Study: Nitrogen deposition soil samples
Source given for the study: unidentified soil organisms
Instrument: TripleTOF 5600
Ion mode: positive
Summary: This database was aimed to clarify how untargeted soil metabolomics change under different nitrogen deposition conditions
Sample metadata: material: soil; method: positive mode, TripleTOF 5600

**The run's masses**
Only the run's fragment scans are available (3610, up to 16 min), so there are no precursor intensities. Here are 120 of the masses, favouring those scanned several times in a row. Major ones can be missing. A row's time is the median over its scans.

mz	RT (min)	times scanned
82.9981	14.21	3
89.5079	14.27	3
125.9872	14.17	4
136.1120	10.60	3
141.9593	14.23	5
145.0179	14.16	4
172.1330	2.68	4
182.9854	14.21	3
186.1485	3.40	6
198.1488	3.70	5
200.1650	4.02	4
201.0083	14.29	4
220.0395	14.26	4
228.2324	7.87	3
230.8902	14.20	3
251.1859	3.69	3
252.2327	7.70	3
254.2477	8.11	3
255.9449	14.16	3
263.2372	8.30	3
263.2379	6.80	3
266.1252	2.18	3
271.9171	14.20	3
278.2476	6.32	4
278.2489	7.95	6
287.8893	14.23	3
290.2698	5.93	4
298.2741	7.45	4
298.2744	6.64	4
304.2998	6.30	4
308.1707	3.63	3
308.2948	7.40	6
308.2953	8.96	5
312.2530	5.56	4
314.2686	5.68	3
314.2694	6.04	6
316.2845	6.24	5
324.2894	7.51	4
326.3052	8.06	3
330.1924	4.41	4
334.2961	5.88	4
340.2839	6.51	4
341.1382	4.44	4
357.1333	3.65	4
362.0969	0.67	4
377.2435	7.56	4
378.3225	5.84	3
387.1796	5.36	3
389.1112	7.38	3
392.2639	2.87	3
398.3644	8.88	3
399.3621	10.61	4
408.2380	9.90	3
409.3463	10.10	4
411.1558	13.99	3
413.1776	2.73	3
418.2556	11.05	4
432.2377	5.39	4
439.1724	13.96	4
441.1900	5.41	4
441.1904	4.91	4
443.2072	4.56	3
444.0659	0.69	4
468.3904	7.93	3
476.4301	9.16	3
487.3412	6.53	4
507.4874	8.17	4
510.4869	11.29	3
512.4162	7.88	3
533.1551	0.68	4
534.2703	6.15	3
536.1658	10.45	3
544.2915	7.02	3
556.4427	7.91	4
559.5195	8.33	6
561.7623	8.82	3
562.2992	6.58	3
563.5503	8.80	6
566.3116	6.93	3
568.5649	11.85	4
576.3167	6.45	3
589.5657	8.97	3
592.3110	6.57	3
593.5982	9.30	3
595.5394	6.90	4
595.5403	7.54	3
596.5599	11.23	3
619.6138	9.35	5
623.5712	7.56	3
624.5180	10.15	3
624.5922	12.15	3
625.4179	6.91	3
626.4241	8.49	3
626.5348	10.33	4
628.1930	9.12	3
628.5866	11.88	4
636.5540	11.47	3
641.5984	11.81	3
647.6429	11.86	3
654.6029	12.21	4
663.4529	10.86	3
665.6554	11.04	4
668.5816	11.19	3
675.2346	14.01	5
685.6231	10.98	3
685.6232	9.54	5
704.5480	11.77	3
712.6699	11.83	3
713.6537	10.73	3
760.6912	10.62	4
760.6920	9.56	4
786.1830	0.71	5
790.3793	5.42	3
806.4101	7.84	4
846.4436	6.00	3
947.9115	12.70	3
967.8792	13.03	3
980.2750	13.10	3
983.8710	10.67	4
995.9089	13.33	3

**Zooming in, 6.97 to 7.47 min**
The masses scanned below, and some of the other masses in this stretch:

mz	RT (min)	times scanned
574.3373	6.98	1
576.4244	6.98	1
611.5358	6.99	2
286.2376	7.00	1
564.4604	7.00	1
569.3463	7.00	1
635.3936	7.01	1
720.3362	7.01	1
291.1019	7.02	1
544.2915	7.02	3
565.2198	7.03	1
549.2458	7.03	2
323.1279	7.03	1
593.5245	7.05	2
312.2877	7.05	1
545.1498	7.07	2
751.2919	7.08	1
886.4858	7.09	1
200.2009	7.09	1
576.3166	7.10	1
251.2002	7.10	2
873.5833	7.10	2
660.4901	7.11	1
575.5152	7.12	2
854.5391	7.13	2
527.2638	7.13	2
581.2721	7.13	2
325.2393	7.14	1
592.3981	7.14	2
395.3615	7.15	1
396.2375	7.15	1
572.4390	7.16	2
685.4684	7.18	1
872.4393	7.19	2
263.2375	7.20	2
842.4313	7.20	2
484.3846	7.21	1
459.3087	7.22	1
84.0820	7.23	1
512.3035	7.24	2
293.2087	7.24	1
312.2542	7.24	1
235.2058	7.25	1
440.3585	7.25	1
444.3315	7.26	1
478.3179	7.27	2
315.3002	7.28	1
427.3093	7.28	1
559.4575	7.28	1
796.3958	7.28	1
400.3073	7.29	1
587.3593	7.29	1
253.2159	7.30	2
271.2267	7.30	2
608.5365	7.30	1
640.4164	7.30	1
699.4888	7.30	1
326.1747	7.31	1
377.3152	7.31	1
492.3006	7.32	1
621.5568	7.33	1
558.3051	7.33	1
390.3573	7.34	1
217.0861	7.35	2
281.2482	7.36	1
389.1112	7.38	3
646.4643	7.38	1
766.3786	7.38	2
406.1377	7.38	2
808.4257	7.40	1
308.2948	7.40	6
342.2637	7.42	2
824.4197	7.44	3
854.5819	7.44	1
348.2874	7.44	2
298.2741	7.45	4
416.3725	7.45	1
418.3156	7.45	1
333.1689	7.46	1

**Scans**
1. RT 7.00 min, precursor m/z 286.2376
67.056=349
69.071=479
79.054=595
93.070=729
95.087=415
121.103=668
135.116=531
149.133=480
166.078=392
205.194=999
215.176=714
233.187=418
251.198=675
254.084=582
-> Ion formula C16H32NO3+; adduct and structure open. (p = 0.93).
Assigned peaks: m/z 251.198 C16H27O2+ (H2O + NH3 lost); m/z 205.194 C15H25+; m/z 149.133 C11H17+; m/z 135.116 C10H15+; m/z 121.103 C9H13+; m/z 93.070 C7H9+; m/z 79.054 C6H7+; m/z 69.071 C5H9+; m/z 67.056 C5H7+

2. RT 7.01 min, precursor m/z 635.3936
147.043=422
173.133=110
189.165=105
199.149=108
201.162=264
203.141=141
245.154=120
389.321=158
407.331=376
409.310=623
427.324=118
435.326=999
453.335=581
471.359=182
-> Likely formula C39H54O7 ([M+H]+, ion C39H55O7+). (p = 0.90). Likely class: Prenol lipids.
Assigned peaks: m/z 471.359 C34H47O+ (C5H8O6 lost); m/z 453.335 C30H45O3+ (C9H10O4 lost); m/z 435.326 C30H43O2+; m/z 427.324 C28H43O3+; m/z 409.310 C28H41O2+; m/z 407.331 C29H43O+; m/z 389.321 C29H41+; m/z 245.154 C16H21O2+; m/z 203.141 C14H19O+; m/z 199.149 C15H19+; m/z 189.165 C14H21+; m/z 173.133 C13H17+; m/z 147.043 C9H7O2+

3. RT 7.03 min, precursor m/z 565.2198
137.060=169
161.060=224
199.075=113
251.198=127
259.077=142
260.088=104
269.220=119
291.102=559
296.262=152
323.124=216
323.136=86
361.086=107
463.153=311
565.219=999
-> Likely formula C30H38O8 ([M+K]+, ion C30H38KO8+). (p = 0.91). Likely class: 2-arylbenzofuran flavonoids. Another ion of the same compound would help confirm this.
Assigned peaks: m/z 565.219 C30H38KO8+ (precursor); m/z 463.153 C25H28KO6+ (C5H10O2 lost); m/z 361.086 C20H18KO4+; m/z 323.124 C15H24KO5+; m/z 259.077 C18H11O2+; m/z 161.060 C10H9O2+; m/z 137.060 C8H9O2+

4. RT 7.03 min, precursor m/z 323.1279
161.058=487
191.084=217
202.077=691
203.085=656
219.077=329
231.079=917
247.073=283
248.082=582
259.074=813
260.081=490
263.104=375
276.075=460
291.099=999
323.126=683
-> Ion formula C20H19O4+; adduct and structure open. (p = 1.00).
Assigned peaks: m/z 323.126 C20H19O4+ (precursor); m/z 291.099 C19H15O3+ (CH4O lost); m/z 263.104 C18H15O2+ (C2H4O2 lost); m/z 259.074 C18H11O2+; m/z 247.073 C17H11O2+ (C3H8O2 lost); m/z 231.079 C17H11O+ (C3H8O3 lost); m/z 203.085 C16H11+ (C4H8O4 lost)

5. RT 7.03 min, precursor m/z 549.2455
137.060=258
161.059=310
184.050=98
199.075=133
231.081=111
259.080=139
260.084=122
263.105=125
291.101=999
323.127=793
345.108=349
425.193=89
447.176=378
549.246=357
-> Appears at about the same time as scan 3, and together they fit one molecule, C30H38O8, as [M+K]+ there and [M+Na]+ here. Likely COc1cc(C2Oc3c(OC)cc(C=CCOC(=O)CC(C)C)cc3C2COC(=O)CC(C)C)ccc1O (C30H38O8, [M+Na]+). (p = 0.74).
Assigned peaks: m/z 549.246 C30H38NaO8+ (precursor); m/z 447.176 C25H28NaO6+ (C5H10O2 lost); m/z 345.108 C20H18NaO4+; m/z 231.081 C17H11O+; m/z 199.075 C13H11O2+; m/z 161.059 C10H9O2+; m/z 137.060 C8H9O2+
Candidates for C30H38O8 [M+Na]+, with the chance of each: COc1cc(C2Oc3c(OC)cc(C=CCOC(=O)CC(C)C)cc3C2COC(=O)CC(C)C)ccc1O 74%; something else 26%

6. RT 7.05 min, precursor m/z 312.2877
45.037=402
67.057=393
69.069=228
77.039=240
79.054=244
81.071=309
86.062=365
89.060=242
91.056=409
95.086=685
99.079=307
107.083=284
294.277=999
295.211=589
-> Tentative composition C19H38NO2+. Much of the strong signal is not assigned to this ion.

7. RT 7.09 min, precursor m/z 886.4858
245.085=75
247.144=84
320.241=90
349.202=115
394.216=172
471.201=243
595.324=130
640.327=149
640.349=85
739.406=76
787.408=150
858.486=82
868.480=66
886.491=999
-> Losses from the precursor: H2O to 868.480, CO to 858.486. No formula scored well. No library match.

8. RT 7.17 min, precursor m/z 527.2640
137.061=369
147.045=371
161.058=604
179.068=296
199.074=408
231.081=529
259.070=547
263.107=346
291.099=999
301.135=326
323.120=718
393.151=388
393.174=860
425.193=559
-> Ion formula C30H39O8+; adduct and structure open. A better scan would help confirm this.

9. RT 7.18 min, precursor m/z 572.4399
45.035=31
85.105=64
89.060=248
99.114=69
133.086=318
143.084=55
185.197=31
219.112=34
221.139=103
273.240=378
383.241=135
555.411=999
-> [M+NH4]+ of C28H58O10; a weak lead is CCCCCCCCCCOCCOCCOCCOCCOCCOCCOCCOCCOCCO or something close to it. A better scan would help confirm this. (p = 0.60).
Assigned peaks: m/z 555.411 C28H59O10+ (NH3 lost); m/z 221.139 C10H21O5+; m/z 143.084 C11H11+; m/z 133.086 C6H13O3+; m/z 89.060 C4H9O2+

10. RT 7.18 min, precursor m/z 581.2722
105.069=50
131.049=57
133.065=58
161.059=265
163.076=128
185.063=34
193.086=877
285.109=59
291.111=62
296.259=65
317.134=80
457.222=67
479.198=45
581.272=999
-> Tentatively COc1cc(C(OC)C(COC(=O)CC(C)C)Oc2ccc(C=CCOC(=O)CC(C)C)cc2OC)ccc1O (C31H42O9, [M+Na]+). (p = 0.52). Likely class: Phenols.
Assigned peaks: m/z 581.272 C31H42NaO9+ (precursor); m/z 285.109 C15H18NaO4+; m/z 193.086 C11H13O3+; m/z 163.076 C10H11O2+; m/z 133.065 C9H9O+; m/z 131.049 C9H7O+; m/z 105.069 C8H9+
Candidates for C31H42O9 [M+Na]+, with the chance of each: COc1cc(C(OC)C(COC(=O)CC(C)C)Oc2ccc(C=CCOC(=O)CC(C)C)cc2OC)ccc1O 52%; something else 48%

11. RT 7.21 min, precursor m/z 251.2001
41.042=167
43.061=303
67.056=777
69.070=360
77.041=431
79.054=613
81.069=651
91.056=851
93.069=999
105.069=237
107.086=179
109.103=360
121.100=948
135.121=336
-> Tentatively Sclareolide, CC1(C)CCCC2(C)C1CCC1(C)OC(=O)CC12 (C16H26O2, [M+H]+). (p = 0.57). Likely class: Fatty Acyls.
Assigned peaks: m/z 121.100 C9H13+ (C7H14O2 lost); m/z 109.103 C8H13+ (C8H14O2 lost); m/z 107.086 C8H11+ (C8H16O2 lost); m/z 105.069 C8H9+ (C8H18O2 lost); m/z 93.069 C7H9+ (C9H18O2 lost); m/z 91.056 C7H7+ (C9H20O2 lost); m/z 81.069 C6H9+ (C10H18O2 lost); m/z 79.054 C6H7+ (C10H20O2 lost); m/z 69.070 C5H9+ (C11H18O2 lost)
Candidates for C16H26O2 [M+H]+, with the chance of each: Sclareolide, CC1(C)CCCC2(C)C1CCC1(C)OC(=O)CC12 57%; something else 43%

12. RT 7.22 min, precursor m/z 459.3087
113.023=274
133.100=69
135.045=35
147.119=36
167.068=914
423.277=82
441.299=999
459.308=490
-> [M+H]+ of C28H42O5; a weak lead is C=C1CCC2C(C)(CC(O)C=C(C)C)C(O)CCC2(C)C1Cc1c(OC)oc(C)c(C)c1=O or something close to it. (p = 0.51).
Assigned peaks: m/z 459.308 C28H43O5+ (precursor); m/z 441.299 C28H41O4+ (H2O lost); m/z 133.100 C10H13+; m/z 113.023 C5H5O3+
Candidates for C28H42O5 [M+H]+, with the chance of each: C=C1CCC2C(C)(CC(O)C=C(C)C)C(O)CCC2(C)C1Cc1c(OC)oc(C)c(C)c1=O 8%; candelalide C, C=C1CCC2C3(C)CCC(C(C)(C)O)OC3CCC2(C)C1Cc1c(OC)oc(C)c(C)c1=O 6%; something else 86%

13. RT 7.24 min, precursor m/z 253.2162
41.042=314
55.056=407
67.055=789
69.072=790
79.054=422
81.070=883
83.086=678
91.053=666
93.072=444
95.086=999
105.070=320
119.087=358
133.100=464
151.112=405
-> A weak lead: FA 16:1;O, C16H30O3, [M+H-H2O]+. (p = 0.63).
Assigned peaks: m/z 151.112 C10H15O+ (C6H14O lost); m/z 133.100 C10H13+; m/z 105.070 C8H9+; m/z 95.086 C7H11+ (C9H18O2 lost); m/z 91.053 C7H7+; m/z 83.086 C6H11+ (C10H18O2 lost); m/z 81.070 C6H9+ (C10H20O2 lost); m/z 79.054 C6H7+ (C10H22O2 lost); m/z 67.055 C5H7+ (C11H22O2 lost)

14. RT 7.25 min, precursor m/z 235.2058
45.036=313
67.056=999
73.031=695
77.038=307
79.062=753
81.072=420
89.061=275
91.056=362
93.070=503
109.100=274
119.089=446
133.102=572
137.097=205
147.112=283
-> Appears at about the same time as scan 13, and together they fit one molecule, C16H30O3, as [M+H-H2O]+ there and [M+H-2H2O]+ here. Going by this scan only: Small ions: 137.097 C9H13O+, 133.102 C10H13+, 93.070 C7H9+, 67.056 C5H7+. No formula scored well. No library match.

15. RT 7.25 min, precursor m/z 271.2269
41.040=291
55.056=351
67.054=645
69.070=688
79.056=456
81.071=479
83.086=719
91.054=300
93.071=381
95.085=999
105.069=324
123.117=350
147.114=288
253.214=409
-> Appears at about the same time as scan 13, and together they fit one molecule, C16H30O3, as [M+H-H2O]+ there and [M+H]+ here. That would make the ion C16H31O3+.
Assigned peaks: m/z 123.117 C9H15+ (C7H16O3 lost); m/z 105.069 C8H9+; m/z 95.085 C7H11+ (C9H20O3 lost); m/z 93.071 C7H9+; m/z 91.054 C7H7+; m/z 83.086 C6H11+ (C10H20O3 lost); m/z 81.071 C6H9+ (C10H22O3 lost); m/z 69.070 C5H9+; m/z 67.054 C5H7+

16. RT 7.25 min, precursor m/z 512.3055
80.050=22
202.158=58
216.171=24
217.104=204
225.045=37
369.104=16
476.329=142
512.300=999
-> Losses from the precursor: HCl to 476.329. Small ions: 80.050 C5H6N+. No formula scored well. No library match.

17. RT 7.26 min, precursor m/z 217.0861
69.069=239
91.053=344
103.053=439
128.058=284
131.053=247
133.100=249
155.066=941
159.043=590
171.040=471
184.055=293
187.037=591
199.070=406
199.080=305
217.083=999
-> Small ions: 69.069 C5H9+. No formula scored well. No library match.

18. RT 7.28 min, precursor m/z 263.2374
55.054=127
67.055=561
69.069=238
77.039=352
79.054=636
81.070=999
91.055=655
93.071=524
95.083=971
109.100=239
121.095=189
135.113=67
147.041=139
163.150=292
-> Likely formula C18H30O ([M+H]+, ion C18H31O+). (p = 0.78). Likely class: Steroids and steroid derivatives.
Assigned peaks: m/z 109.100 C8H13+ (C10H18O lost); m/z 93.071 C7H9+ (C11H22O lost); m/z 91.055 C7H7+ (C11H24O lost); m/z 81.070 C6H9+ (C12H22O lost); m/z 79.054 C6H7+ (C12H24O lost); m/z 77.039 C6H5+ (C12H26O lost); m/z 69.069 C5H9+ (C13H22O lost); m/z 67.055 C5H7+ (C13H24O lost); m/z 55.054 C4H7+
Candidates for C18H30O [M+H]+, with the chance of each: CC12CCC(O)CC1CCC1C3CCCC3CCC12 25%; CC12CCC3C4CCCCC4CCC3C1CCC2O 11%; 2,15-dimethyltetracyclo[8.6.0.02,7.011,15]hexadecan-5-ol, CC12CCCC1C1CCC3CC(O)CCC3(C)C1C2 8%; CC12CCCC1C1CCC3CC(O)CCC3C1CC2 (in silico) 3%; CC12CCC1C1CCC3CC(O)CCC3(C)C1CC2 (in silico) 3%; something else 50%

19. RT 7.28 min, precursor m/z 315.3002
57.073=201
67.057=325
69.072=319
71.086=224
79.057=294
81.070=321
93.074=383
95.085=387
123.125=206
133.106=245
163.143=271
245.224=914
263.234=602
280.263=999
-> Ion formula C18H39N2O2+; adduct and structure open. Another ion of the same compound would help confirm this. (p = 0.95).
Assigned peaks: m/z 280.263 C18H34NO+ (H2O + NH3 lost); m/z 245.224 C13H29N2O2+ (C5H10 lost); m/z 163.143 C7H19N2O2+ (C11H20 lost); m/z 95.085 C7H11+; m/z 81.070 C6H9+; m/z 71.086 C5H11+

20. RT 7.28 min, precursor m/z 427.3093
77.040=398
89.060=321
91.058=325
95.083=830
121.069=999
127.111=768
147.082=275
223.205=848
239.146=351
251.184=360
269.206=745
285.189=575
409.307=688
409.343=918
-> Small ions: 89.060 C4H9O2+, 77.040 C6H5+. No formula scored well. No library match.

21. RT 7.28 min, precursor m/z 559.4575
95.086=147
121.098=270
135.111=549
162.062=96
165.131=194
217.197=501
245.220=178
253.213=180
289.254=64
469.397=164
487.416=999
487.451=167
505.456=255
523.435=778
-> Tentative composition C32H63O7+. A better scan would help confirm this.

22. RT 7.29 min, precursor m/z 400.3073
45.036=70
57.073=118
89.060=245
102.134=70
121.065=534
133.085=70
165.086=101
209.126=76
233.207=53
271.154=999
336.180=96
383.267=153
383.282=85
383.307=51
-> Likely Triton X-45(n=4), CC(C)(C)CC(C)(C)c1ccc(OCCOCCOCCOCCO)cc1 (C22H38O5, [M+NH4]+). (p = 0.76). Likely class: Benzene and substituted derivatives.
Assigned peaks: m/z 383.282 C22H39O5+ (NH3 lost); m/z 271.154 C14H23O5+ (*c1ccc(OCCOCCOCCOCCO)cc1); m/z 121.065 C8H9O+
Candidates for C22H38O5 [M+NH4]+, with the chance of each: Triton X-45(n=4), CC(C)(C)CC(C)(C)c1ccc(OCCOCCOCCOCCO)cc1 76%; something else 24%

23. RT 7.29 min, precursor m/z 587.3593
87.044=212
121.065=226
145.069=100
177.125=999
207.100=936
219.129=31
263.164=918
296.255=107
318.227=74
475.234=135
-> Ion formula C34H51O8+; adduct and structure open. A better scan would help confirm this.

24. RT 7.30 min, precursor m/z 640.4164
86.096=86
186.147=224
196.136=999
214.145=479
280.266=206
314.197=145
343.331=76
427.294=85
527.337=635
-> Level 2: Enniatin B | C33H57N3O9 | [M+H]+ | CC(C)C1OC(=O)C(C(C)C)N(C)C(=O)C(C(C)C)OC(=O)C(C(C)C)N(C)C(=O)C(C(C)C)OC(=O)C(C(C)C)N(C)C1=O Stereochemistry is not determined.
Assigned peaks: m/z 314.197 C16H28NO5+; m/z 214.145 C11H20NO3+; m/z 186.147 C10H20NO2+; m/z 86.096 C5H12N+

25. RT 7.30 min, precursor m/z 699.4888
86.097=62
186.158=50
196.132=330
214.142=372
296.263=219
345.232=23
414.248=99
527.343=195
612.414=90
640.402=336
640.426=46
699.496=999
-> Ion formula C36H67N4O9+; adduct and structure open. (p = 0.96). Likely class: Peptidomimetics.
Assigned peaks: m/z 699.496 C36H67N4O9+ (precursor); m/z 612.414 C33H58NO9+ (C3H9N3 lost); m/z 527.343 C26H47N4O7+ (C10H20O2 lost); m/z 345.232 C24H29N2+; m/z 86.097 C5H12N+

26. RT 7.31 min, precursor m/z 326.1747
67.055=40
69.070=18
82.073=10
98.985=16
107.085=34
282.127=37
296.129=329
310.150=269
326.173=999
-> Tentative composition C20H24NO3+. (p = 0.57).
Assigned peaks: m/z 326.173 C20H24NO3+ (precursor); m/z 296.129 C18H18NO3+ (C2H6 lost); m/z 107.085 C8H11+; m/z 69.070 C5H9+; m/z 67.055 C5H7+

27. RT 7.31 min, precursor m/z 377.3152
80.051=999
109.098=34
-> Tentative composition C21H42N2NaO2+. Another ion of the same compound would help confirm this. (p = 0.80).
Assigned peaks: m/z 80.051 C5H6N+

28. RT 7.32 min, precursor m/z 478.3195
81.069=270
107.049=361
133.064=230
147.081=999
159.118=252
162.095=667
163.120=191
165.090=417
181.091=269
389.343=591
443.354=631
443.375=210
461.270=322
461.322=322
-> Small ions: 159.118 C12H15+. No formula scored well. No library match.

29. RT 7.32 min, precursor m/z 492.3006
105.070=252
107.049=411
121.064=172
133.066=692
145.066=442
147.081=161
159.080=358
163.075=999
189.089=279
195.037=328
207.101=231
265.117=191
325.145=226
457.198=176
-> Small ions: 105.070 C8H9+. No formula scored well. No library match.

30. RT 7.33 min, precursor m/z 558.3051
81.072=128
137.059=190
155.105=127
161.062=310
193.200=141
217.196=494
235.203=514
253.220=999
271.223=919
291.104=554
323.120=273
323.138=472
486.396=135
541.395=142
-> No formula scored well. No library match.

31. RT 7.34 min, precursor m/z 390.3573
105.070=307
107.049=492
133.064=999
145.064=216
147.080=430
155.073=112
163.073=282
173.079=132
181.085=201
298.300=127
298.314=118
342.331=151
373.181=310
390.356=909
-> Tentative composition C22H48NO4+.

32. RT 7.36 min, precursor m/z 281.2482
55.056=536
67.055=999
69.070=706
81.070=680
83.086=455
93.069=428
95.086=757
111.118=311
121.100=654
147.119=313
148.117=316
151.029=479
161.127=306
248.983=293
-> Ion formula C18H33O2+; adduct and structure open. (p = 0.99).
Assigned peaks: m/z 121.100 C9H13+ (C9H20O2 lost); m/z 111.118 C8H15+ (C10H18O2 lost); m/z 95.086 C7H11+ (C11H22O2 lost); m/z 93.069 C7H9+ (C11H24O2 lost); m/z 83.086 C6H11+ (C12H22O2 lost); m/z 81.070 C6H9+; m/z 69.070 C5H9+; m/z 67.055 C5H7+

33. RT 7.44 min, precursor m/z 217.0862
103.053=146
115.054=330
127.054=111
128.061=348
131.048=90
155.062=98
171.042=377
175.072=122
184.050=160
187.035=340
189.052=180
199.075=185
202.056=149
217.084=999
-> Losses from the precursor: H2O to 199.075. Small ions: 127.054 C10H7+, 115.054 C9H7+. No formula scored well. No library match.

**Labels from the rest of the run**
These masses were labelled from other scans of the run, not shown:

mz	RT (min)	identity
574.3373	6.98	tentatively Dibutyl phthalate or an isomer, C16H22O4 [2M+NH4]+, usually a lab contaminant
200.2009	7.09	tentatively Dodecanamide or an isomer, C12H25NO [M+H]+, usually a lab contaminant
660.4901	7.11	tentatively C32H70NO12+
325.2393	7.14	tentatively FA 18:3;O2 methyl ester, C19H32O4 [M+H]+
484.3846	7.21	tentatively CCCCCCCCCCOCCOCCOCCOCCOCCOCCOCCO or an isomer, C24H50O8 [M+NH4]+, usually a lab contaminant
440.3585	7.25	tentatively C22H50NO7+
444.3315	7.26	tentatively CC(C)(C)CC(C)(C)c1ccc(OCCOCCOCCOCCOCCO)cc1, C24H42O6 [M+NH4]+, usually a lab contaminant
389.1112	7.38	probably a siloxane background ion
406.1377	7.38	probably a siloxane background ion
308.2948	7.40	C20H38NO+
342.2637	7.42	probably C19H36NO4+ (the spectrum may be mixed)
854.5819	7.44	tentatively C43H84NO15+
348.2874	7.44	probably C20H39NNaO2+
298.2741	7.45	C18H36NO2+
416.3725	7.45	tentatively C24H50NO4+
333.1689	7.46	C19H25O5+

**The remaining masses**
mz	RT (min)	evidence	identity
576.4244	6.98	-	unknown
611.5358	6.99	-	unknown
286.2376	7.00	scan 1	C16H32NO3+
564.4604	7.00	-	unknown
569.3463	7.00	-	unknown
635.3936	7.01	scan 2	probably C39H54O7 [M+H]+
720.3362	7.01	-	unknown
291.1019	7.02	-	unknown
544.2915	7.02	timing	probably [M+NH4]+ of the molecule that gives 549.2458 (C30H38O8)
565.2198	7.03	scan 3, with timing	probably [M+K]+ of the molecule that gives 549.2458 (C30H38O8)
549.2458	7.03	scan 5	likely COc1cc(C2Oc3c(OC)cc(C=CCOC(=O)CC(C)C)cc3C2COC(=O)CC(C)C)ccc1O, C30H38O8 [M+Na]+
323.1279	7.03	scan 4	C20H19O4+
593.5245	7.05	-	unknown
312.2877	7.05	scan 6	tentatively C19H38NO2+ (the spectrum may be mixed)
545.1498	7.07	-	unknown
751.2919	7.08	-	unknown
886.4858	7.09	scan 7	unknown
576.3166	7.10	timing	probably [M+NH4]+ of the molecule that gives 581.2721 (C31H42O9)
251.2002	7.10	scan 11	tentatively Sclareolide, C16H26O2 [M+H]+
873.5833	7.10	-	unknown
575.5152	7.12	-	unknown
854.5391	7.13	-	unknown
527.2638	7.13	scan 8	probably C30H39O8+
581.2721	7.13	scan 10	tentatively COc1cc(C(OC)C(COC(=O)CC(C)C)Oc2ccc(C=CCOC(=O)CC(C)C)cc2OC)ccc1O, C31H42O9 [M+Na]+
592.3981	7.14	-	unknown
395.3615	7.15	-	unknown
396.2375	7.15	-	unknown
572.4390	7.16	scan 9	tentatively CCCCCCCCCCOCCOCCOCCOCCOCCOCCOCCOCCOCCO or an isomer, C28H58O10 [M+NH4]+, usually a lab contaminant
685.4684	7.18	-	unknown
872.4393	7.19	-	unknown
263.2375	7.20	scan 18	probably C18H30O [M+H]+
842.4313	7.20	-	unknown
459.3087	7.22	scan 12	tentatively C=C1CCC2C(C)(CC(O)C=C(C)C)C(O)CCC2(C)C1Cc1c(OC)oc(C)c(C)c1=O or an isomer, C28H42O5 [M+H]+
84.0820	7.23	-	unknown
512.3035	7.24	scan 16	unknown
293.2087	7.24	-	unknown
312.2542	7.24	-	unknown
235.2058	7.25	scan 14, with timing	probably [M+H-2H2O]+ of the molecule that gives 253.2159 (tentatively FA 16:1;O)
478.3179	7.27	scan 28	unknown
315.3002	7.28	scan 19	probably C18H39N2O2+
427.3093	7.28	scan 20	unknown
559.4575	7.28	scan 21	tentatively C32H63O7+
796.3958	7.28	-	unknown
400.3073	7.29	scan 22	likely Triton X-45(n=4), C22H38O5 [M+NH4]+, usually a lab contaminant
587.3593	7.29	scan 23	probably C34H51O8+
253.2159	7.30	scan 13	tentatively FA 16:1;O, C16H30O3 [M+H-H2O]+
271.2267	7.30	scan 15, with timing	probably [M+H]+ of the molecule that gives 253.2159 (tentatively FA 16:1;O)
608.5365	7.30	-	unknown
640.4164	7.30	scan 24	putatively Enniatin B, C33H57N3O9 [M+H]+
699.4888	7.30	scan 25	C36H67N4O9+
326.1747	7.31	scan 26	tentatively C20H24NO3+
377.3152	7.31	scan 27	tentatively C21H42N2NaO2+
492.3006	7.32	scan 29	unknown
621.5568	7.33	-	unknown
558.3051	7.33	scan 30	unknown
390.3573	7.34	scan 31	tentatively C22H48NO4+
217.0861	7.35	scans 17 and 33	unknown
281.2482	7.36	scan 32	C18H33O2+
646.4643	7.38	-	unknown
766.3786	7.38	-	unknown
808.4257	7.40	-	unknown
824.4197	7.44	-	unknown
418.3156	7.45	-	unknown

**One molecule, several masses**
- At 7.03 min, 3 masses probably come from one molecule, likely COc1cc(C2Oc3c(OC)cc(C=CCOC(=O)CC(C)C)cc3C2COC(=O)CC(C)C)ccc1O (C30H38O8): 549.2458 [M+Na]+, 544.2915 [M+NH4]+ and 565.2198 [M+K]+.
- At 7.13 min, 2 masses probably come from one molecule, tentatively COc1cc(C(OC)C(COC(=O)CC(C)C)Oc2ccc(C=CCOC(=O)CC(C)C)cc2OC)ccc1O (C31H42O9): 581.2721 [M+Na]+ and 576.3166 [M+NH4]+.
- At 7.30 min, 3 masses probably come from one molecule, tentatively FA 16:1;O (C16H30O3): 253.2159 [M+H-H2O]+, 271.2267 [M+H]+ and 235.2058 [M+H-2H2O]+.